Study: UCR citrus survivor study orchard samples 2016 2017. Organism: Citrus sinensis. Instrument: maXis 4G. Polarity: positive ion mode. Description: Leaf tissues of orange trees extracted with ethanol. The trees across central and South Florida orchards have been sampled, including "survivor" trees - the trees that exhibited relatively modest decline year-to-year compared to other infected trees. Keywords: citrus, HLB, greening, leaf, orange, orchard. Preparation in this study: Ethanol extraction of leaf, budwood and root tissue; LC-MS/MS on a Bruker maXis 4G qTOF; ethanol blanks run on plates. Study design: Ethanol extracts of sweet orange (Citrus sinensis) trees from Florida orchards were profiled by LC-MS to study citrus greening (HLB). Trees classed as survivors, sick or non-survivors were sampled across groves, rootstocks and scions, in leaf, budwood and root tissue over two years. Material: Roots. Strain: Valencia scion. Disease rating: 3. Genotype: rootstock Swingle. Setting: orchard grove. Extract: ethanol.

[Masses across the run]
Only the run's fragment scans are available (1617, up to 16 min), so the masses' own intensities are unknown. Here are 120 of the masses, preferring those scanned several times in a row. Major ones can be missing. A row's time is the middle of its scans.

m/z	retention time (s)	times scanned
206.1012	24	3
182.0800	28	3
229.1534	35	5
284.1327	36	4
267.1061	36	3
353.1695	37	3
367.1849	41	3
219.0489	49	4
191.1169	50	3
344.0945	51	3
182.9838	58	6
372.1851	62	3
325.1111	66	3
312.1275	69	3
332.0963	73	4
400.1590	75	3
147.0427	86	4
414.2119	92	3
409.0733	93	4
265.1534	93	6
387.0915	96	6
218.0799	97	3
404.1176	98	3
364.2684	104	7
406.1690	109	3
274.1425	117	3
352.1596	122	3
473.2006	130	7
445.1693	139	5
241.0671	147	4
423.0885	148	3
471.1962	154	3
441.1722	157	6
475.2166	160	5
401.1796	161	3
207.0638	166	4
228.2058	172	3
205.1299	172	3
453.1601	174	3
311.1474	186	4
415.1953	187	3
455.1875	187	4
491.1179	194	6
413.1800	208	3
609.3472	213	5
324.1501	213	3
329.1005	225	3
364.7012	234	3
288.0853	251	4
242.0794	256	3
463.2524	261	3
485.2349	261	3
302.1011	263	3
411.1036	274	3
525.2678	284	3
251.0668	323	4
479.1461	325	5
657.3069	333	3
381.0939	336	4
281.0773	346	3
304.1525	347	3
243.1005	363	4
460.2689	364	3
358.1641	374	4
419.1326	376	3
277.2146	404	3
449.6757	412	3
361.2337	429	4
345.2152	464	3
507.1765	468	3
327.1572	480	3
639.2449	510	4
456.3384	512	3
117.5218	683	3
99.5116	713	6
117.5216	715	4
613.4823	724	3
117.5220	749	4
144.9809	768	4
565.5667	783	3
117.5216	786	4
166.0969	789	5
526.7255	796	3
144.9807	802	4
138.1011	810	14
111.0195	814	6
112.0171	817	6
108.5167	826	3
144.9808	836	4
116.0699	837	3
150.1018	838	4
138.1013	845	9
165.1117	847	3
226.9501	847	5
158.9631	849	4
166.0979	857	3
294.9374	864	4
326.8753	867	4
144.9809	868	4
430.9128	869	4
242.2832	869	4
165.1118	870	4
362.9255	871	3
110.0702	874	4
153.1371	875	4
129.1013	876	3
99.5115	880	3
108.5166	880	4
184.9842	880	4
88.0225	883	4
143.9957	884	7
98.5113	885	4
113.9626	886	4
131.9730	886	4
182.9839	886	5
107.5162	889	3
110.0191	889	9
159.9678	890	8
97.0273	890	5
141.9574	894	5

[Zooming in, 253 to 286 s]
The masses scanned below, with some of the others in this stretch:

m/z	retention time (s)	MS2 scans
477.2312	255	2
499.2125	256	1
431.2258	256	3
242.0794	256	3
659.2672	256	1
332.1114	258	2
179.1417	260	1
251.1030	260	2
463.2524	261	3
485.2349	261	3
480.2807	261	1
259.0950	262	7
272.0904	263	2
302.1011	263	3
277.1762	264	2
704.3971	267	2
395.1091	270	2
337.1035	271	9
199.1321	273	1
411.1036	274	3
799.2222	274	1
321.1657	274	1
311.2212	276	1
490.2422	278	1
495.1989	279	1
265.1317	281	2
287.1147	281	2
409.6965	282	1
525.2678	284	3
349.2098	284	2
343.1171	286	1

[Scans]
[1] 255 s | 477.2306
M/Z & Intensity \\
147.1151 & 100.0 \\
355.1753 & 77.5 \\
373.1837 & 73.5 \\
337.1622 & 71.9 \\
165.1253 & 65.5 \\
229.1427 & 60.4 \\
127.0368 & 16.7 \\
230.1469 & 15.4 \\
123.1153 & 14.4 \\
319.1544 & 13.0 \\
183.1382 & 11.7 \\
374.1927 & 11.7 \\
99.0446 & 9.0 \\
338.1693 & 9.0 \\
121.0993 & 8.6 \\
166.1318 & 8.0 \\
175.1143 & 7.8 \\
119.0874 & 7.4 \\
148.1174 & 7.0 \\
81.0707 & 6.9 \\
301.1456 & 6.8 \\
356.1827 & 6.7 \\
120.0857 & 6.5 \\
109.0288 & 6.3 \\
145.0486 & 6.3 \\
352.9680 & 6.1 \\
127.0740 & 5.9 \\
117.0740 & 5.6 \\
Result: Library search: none. No formula scored well. Fragments with one fitting formula: 99.0446 C5H7O2+.

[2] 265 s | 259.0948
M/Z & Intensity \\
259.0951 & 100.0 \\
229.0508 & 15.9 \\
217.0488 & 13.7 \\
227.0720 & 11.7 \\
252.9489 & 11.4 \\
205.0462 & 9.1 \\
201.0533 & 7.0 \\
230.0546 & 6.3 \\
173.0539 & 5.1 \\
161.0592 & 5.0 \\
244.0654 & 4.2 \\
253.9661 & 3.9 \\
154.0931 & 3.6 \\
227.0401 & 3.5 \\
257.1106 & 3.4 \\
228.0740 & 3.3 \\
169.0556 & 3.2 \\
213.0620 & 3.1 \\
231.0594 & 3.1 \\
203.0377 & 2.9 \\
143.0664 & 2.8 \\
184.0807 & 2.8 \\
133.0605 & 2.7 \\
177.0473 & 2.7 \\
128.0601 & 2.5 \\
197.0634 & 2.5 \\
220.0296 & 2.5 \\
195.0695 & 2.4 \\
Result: Ion formula C15H15O4+; adduct and structure open.

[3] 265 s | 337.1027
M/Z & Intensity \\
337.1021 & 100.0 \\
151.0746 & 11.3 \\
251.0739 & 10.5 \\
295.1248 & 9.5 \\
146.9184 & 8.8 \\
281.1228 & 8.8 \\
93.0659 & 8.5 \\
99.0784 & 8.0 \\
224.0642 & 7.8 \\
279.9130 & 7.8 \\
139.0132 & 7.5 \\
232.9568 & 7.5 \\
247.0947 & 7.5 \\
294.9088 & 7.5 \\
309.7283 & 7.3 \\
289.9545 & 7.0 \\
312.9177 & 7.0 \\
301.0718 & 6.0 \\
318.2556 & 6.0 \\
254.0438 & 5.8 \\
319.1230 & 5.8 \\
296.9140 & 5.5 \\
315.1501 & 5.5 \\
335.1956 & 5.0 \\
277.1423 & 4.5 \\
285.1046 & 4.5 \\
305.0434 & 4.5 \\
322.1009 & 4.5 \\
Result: Tentative composition C18H18NaO5+. This ion alone may not settle the call.

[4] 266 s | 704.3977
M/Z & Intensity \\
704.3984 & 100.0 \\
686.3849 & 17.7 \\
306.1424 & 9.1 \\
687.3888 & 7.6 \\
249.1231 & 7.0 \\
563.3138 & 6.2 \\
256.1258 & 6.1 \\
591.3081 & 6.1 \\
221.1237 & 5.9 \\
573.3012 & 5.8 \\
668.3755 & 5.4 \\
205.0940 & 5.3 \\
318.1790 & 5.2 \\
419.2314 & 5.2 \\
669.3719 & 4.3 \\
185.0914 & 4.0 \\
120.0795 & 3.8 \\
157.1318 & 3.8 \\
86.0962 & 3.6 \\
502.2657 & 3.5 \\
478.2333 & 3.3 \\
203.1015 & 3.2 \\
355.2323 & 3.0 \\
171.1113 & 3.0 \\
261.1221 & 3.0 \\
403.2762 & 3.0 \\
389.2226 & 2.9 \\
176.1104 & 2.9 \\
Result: C34H54N7O9+; most likely C34H53N7O9 as [M+H]+. No structure assigned.
Fragment ions:
- 86.0962: C5H12N+
- 120.0795: C8H10N+
- 157.1318: C8H17N2O+
- 171.1113: C8H15N2O2+
- 185.0914: C8H13N2O3+
- 221.1237: C7H17N4O4+
- 249.1231: C13H17N2O3+
- 261.1221: C14H17N2O3+
- 318.1790: C17H24N3O3+
- 502.2657: C25H36N5O6+
- 668.3755: C34H50N7O7+ (loss of 2 H2O)
- 686.3849: C34H52N7O8+ (loss of H2O)
- 704.3984: C34H54N7O9+ precursor

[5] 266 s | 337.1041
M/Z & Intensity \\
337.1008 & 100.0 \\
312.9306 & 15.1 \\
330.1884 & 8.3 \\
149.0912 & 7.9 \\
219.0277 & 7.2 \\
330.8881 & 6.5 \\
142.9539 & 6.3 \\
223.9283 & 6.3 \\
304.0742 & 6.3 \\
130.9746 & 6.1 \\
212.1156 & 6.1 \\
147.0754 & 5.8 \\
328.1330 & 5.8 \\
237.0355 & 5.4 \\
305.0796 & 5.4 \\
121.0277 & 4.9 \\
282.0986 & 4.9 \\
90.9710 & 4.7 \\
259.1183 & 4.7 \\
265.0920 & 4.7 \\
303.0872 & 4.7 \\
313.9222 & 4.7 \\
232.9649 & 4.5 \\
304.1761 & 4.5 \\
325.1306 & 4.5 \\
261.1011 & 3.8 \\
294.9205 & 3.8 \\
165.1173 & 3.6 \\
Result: Tentative composition C18H18NaO5+. This ion alone may not settle the call.

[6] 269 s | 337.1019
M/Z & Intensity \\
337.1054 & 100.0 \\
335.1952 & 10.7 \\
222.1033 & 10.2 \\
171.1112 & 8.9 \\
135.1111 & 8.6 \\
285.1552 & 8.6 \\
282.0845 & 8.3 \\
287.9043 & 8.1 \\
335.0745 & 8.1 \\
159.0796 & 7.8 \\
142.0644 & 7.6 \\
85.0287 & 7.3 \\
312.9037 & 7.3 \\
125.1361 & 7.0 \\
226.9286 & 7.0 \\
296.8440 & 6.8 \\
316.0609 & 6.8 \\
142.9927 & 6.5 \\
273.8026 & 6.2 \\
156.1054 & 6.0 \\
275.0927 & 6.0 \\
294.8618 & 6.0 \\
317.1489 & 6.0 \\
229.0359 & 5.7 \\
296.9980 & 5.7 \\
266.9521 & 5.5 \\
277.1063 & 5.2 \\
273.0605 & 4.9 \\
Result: Tentative composition C18H18NaO5+. This ion alone may not settle the call.

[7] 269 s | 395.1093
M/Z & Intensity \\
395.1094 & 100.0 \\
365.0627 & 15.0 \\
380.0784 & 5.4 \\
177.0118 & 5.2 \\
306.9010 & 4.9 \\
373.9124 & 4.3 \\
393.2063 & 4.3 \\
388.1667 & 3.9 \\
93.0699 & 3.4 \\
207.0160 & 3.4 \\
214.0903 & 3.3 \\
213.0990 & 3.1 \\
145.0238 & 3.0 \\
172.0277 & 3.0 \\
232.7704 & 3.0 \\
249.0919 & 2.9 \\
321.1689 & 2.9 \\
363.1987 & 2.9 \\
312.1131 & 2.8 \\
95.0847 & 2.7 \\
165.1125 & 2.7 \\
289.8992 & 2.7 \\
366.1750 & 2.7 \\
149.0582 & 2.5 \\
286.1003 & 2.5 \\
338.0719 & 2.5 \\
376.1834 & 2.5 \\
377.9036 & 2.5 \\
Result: Tentative composition C20H20NaO7+.

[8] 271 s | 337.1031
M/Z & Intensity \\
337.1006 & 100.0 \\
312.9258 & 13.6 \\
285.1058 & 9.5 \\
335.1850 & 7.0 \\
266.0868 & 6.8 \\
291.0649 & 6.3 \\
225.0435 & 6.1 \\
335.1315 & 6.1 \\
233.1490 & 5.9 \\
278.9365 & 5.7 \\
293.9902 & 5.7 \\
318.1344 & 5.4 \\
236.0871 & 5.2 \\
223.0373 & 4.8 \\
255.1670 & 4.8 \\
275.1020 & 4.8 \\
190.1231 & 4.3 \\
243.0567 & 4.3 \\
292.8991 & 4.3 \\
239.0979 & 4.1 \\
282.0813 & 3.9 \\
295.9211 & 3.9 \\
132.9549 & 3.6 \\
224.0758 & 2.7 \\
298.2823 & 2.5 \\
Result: Tentative composition C18H18NaO5+. This ion alone may not settle the call.

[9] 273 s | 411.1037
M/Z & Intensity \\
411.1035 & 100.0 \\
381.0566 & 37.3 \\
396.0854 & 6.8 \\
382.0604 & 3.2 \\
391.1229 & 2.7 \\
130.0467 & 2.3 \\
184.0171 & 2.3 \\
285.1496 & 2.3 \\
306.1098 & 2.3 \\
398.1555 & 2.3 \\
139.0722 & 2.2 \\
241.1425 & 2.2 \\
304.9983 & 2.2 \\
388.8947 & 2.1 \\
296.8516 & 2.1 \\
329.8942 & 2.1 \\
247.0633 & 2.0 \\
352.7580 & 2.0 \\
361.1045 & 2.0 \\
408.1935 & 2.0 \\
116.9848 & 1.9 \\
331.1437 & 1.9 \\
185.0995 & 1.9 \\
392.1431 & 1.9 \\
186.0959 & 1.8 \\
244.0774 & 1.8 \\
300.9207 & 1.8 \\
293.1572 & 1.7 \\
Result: C20H20NaO8+; most likely C20H20O8 as [M+Na]+. No structure assigned. Class: Flavonoids.
Fragment ions:
- 139.0722: C6H12NaO2+
- 381.0566: C18H14NaO8+ (loss of C2H6)
- 411.1035: C20H20NaO8+ precursor

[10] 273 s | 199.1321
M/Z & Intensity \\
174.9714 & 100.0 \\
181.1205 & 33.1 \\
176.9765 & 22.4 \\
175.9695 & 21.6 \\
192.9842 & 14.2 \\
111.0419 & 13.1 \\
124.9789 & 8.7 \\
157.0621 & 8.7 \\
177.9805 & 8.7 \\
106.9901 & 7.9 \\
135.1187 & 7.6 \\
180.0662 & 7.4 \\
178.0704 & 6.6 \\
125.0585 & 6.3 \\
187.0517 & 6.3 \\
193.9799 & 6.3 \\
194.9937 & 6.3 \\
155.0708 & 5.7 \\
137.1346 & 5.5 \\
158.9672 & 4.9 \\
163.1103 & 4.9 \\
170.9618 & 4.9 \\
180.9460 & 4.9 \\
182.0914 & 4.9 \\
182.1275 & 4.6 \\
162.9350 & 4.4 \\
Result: Tentative composition C11H19O3+. Much of the strong signal is not assigned to this ion.

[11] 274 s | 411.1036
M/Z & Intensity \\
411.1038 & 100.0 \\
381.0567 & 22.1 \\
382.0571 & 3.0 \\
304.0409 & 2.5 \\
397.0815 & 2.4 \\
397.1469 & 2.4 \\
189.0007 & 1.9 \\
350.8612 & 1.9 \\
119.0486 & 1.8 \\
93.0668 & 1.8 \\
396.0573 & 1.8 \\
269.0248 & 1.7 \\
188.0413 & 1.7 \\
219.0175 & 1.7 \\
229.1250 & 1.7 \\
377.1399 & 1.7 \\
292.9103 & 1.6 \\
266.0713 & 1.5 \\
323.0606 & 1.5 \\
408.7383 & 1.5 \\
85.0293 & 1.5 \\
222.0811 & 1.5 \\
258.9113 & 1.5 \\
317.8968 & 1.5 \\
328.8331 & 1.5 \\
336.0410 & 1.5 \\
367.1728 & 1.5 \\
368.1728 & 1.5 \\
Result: Tentative composition C20H20NaO8+.
Fragment ions:
- 119.0486: C8H7O+
- 381.0567: C18H14NaO8+ (loss of C2H6)
- 411.1038: C20H20NaO8+ precursor

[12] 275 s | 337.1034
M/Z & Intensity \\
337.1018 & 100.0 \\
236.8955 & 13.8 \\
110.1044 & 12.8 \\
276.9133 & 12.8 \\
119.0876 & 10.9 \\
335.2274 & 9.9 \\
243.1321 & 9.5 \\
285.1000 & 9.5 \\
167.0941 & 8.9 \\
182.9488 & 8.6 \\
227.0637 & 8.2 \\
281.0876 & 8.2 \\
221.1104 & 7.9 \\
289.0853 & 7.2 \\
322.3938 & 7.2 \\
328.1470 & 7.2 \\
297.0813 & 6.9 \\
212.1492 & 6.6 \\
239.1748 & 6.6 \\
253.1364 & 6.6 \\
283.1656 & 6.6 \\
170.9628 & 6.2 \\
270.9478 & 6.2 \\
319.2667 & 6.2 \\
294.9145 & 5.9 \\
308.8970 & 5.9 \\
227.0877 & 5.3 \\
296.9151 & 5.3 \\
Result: Ion formula C18H18NaO5+; adduct and structure open. This ion alone may not settle the call.

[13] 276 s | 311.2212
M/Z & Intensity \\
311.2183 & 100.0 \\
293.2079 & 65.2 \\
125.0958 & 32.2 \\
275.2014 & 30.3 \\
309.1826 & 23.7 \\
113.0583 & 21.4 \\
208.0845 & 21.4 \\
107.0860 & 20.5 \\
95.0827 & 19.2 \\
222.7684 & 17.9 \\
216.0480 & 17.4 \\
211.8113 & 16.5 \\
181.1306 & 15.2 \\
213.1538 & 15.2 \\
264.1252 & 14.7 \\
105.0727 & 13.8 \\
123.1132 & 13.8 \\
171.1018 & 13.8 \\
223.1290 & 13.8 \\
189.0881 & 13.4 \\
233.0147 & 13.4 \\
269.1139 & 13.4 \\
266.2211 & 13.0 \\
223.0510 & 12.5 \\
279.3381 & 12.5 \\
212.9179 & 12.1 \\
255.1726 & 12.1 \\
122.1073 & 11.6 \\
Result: Tentative composition C18H31O4+. Much of the strong signal is not assigned to this ion.

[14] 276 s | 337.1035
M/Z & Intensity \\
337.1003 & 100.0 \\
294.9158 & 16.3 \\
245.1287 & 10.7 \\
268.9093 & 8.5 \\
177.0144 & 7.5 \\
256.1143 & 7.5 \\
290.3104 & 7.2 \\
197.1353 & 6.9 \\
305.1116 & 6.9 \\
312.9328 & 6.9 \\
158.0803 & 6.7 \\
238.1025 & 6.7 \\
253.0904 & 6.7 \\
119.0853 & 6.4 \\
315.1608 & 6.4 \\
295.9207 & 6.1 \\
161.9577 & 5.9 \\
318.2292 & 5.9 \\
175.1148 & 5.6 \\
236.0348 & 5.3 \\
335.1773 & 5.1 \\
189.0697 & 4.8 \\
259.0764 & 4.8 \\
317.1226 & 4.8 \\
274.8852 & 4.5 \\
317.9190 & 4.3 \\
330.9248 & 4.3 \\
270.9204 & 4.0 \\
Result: Ion formula C18H18NaO5+; adduct and structure open. This ion alone may not settle the call.

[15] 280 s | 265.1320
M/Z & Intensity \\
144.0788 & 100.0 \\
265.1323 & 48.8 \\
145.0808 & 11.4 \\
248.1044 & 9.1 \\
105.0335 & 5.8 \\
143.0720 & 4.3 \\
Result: [M+H]+ of C17H16N2O, probably N-[2-(1H-indol-3-yl)ethyl]benzamide, O=C(NCCc1c[nH]c2ccccc12)c1ccccc1.
Fragment ions:
- 105.0335: C7H5O+ benzoyl
- 144.0788: C10H10N+ from *CCc1c[nH]c2ccccc12
- 248.1044: C17H14NO+ (loss of NH3)
- 265.1323: C17H17N2O+ precursor
Ranked candidates for C17H16N2O [M+H]+:
- N-[2-(1H-indol-3-yl)ethyl]benzamide, O=C(NCCc1c[nH]c2ccccc12)c1ccccc1: 0.71
- other: 0.29

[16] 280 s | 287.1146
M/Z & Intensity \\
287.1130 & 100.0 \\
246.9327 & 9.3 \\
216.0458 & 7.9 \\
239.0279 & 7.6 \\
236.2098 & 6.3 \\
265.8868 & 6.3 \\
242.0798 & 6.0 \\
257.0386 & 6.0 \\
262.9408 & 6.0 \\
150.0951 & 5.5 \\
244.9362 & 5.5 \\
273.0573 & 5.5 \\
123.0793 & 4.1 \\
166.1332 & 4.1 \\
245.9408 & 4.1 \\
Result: Appears at about the same time as scan 15, and together they fit one molecule, C17H16N2O, as [M+H]+ there and [M+Na]+ here. The ion is then C17H16N2NaO+.

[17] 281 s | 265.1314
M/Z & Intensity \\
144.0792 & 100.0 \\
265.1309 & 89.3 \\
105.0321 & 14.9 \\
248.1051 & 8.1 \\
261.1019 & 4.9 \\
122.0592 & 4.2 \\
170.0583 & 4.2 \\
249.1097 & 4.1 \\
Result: Tentatively N-[2-(1H-indol-3-yl)ethyl]benzamide, O=C(NCCc1c[nH]c2ccccc12)c1ccccc1 (C17H16N2O, [M+H]+). A better scan would help confirm this.
Fragment ions:
- 105.0321: C7H5O+ (loss of C10H12N2)
- 122.0592: C7H8NO+ (loss of C10H9N)
- 144.0792: C10H10N+ (loss of C7H7NO)
- 170.0583: C11H8NO+ (loss of C6H9N)
- 248.1051: C17H14NO+ (loss of NH3)
- 265.1309: C17H17N2O+ precursor
Ranked candidates for C17H16N2O [M+H]+:
- N-[2-(1H-indol-3-yl)ethyl]benzamide, O=C(NCCc1c[nH]c2ccccc12)c1ccccc1: 0.62
- 2-[2-(1H-indol-3-yl)ethyliminomethyl]phenol, Oc1ccccc1C=NCCc1c[nH]c2ccccc12: 0.04
- other: 0.34

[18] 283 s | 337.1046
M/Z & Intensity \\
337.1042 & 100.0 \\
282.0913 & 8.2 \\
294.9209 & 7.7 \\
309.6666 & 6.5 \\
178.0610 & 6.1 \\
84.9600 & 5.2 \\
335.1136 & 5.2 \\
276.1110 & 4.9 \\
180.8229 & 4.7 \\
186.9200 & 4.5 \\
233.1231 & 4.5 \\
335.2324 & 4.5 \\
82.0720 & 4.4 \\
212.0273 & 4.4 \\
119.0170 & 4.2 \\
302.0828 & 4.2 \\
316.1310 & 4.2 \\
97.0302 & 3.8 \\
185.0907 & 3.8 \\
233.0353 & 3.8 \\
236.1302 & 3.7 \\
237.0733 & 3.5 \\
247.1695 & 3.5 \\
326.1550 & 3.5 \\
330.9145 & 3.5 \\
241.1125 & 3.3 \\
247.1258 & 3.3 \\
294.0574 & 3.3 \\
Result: Ion formula C18H18NaO5+; adduct and structure open. This ion alone may not settle the call.

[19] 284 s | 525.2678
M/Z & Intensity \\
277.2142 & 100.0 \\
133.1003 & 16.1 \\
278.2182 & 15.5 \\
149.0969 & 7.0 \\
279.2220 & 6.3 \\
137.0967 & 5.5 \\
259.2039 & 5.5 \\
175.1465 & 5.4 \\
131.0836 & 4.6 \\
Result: Tentative composition C27H41O10+. The call may need more than this one scan.
Fragment ions:
- 131.0836: C10H11+
- 133.1003: C10H13+
- 175.1465: C13H19+
- 259.2039: C18H27O+
- 277.2142: C18H29O2+

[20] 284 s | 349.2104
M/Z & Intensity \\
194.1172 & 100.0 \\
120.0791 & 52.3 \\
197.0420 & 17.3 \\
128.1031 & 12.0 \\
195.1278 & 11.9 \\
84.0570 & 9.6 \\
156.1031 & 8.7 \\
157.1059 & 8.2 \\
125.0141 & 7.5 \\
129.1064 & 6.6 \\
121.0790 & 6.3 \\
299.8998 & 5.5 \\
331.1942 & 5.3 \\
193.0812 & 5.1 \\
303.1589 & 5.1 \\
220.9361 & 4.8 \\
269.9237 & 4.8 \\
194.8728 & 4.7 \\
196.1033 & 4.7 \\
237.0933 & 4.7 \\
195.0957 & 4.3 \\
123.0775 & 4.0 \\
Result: C19H29N2O4+; most likely C19H28N2O4 as [M+H]+. No structure assigned.
Fragment ions:
- 120.0791: C8H10N+
- 194.1172: C11H16NO2+ (loss of C8H13NO2)
- 303.1589: C18H23O4+ (loss of CH6N2)
Ranked candidates for C19H28N2O4 [M+H]+:
- CCOC(=O)C(Cc1ccccc1)NC(=O)C(NC(C)=O)C(C)CC: 0.07
- CCOC(=O)C(Cc1ccccc1)NC(=O)C(C)NC(=O)C(C)(C)C: 0.06
- other: 0.87

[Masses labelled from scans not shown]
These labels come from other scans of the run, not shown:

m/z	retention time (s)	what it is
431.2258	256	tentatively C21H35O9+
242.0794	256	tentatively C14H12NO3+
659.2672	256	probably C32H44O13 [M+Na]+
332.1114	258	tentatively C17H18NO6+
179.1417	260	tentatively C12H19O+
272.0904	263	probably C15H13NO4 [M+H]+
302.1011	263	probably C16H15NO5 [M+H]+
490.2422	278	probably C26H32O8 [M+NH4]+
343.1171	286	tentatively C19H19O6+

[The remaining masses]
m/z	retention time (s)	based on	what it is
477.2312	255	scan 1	unlabelled
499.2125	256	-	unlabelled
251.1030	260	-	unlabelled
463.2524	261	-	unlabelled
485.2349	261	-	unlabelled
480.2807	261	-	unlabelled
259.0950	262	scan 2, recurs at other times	probably C15H15O4+ (perhaps background, or a peak's tail)
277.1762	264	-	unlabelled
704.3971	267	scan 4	probably C34H53N7O9 [M+H]+
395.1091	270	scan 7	tentatively C20H20NaO7+
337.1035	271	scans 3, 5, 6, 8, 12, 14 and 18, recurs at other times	tentatively C18H18NaO5+ (perhaps background, or a peak's tail)
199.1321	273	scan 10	tentatively C11H19O3+ (the spectrum may be mixed)
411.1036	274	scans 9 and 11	probably C20H20O8 [M+Na]+
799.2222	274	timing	probably [2M+Na]+ of the molecule that gives 411.1036 (C20H20O8)
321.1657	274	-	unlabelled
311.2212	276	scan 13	tentatively C18H31O4+ (the spectrum may be mixed)
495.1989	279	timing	probably [M+Na]+ of the molecule that gives 490.2422 (C26H32O8)
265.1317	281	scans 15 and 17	likely N-[2-(1H-indol-3-yl)ethyl]benzamide, C17H16N2O [M+H]+
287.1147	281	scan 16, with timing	probably [M+Na]+ of the molecule that gives 265.1317 (likely N-[2-(1H-indol-3-yl)ethyl]benzamide)
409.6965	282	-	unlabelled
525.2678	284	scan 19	tentatively C27H41O10+
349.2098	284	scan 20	probably C19H28N2O4 [M+H]+

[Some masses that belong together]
- At 274 s, 2 masses probably come from one molecule, C20H20O8: 411.1036 [M+Na]+ and 799.2222 [2M+Na]+.
- At 278 s, 2 masses probably come from one molecule, C26H32O8: 490.2422 [M+NH4]+ and 495.1989 [M+Na]+.
- At 281 s, 2 masses probably come from one molecule, likely N-[2-(1H-indol-3-yl)ethyl]benzamide (C17H16N2O): 265.1317 [M+H]+ and 287.1147 [M+Na]+.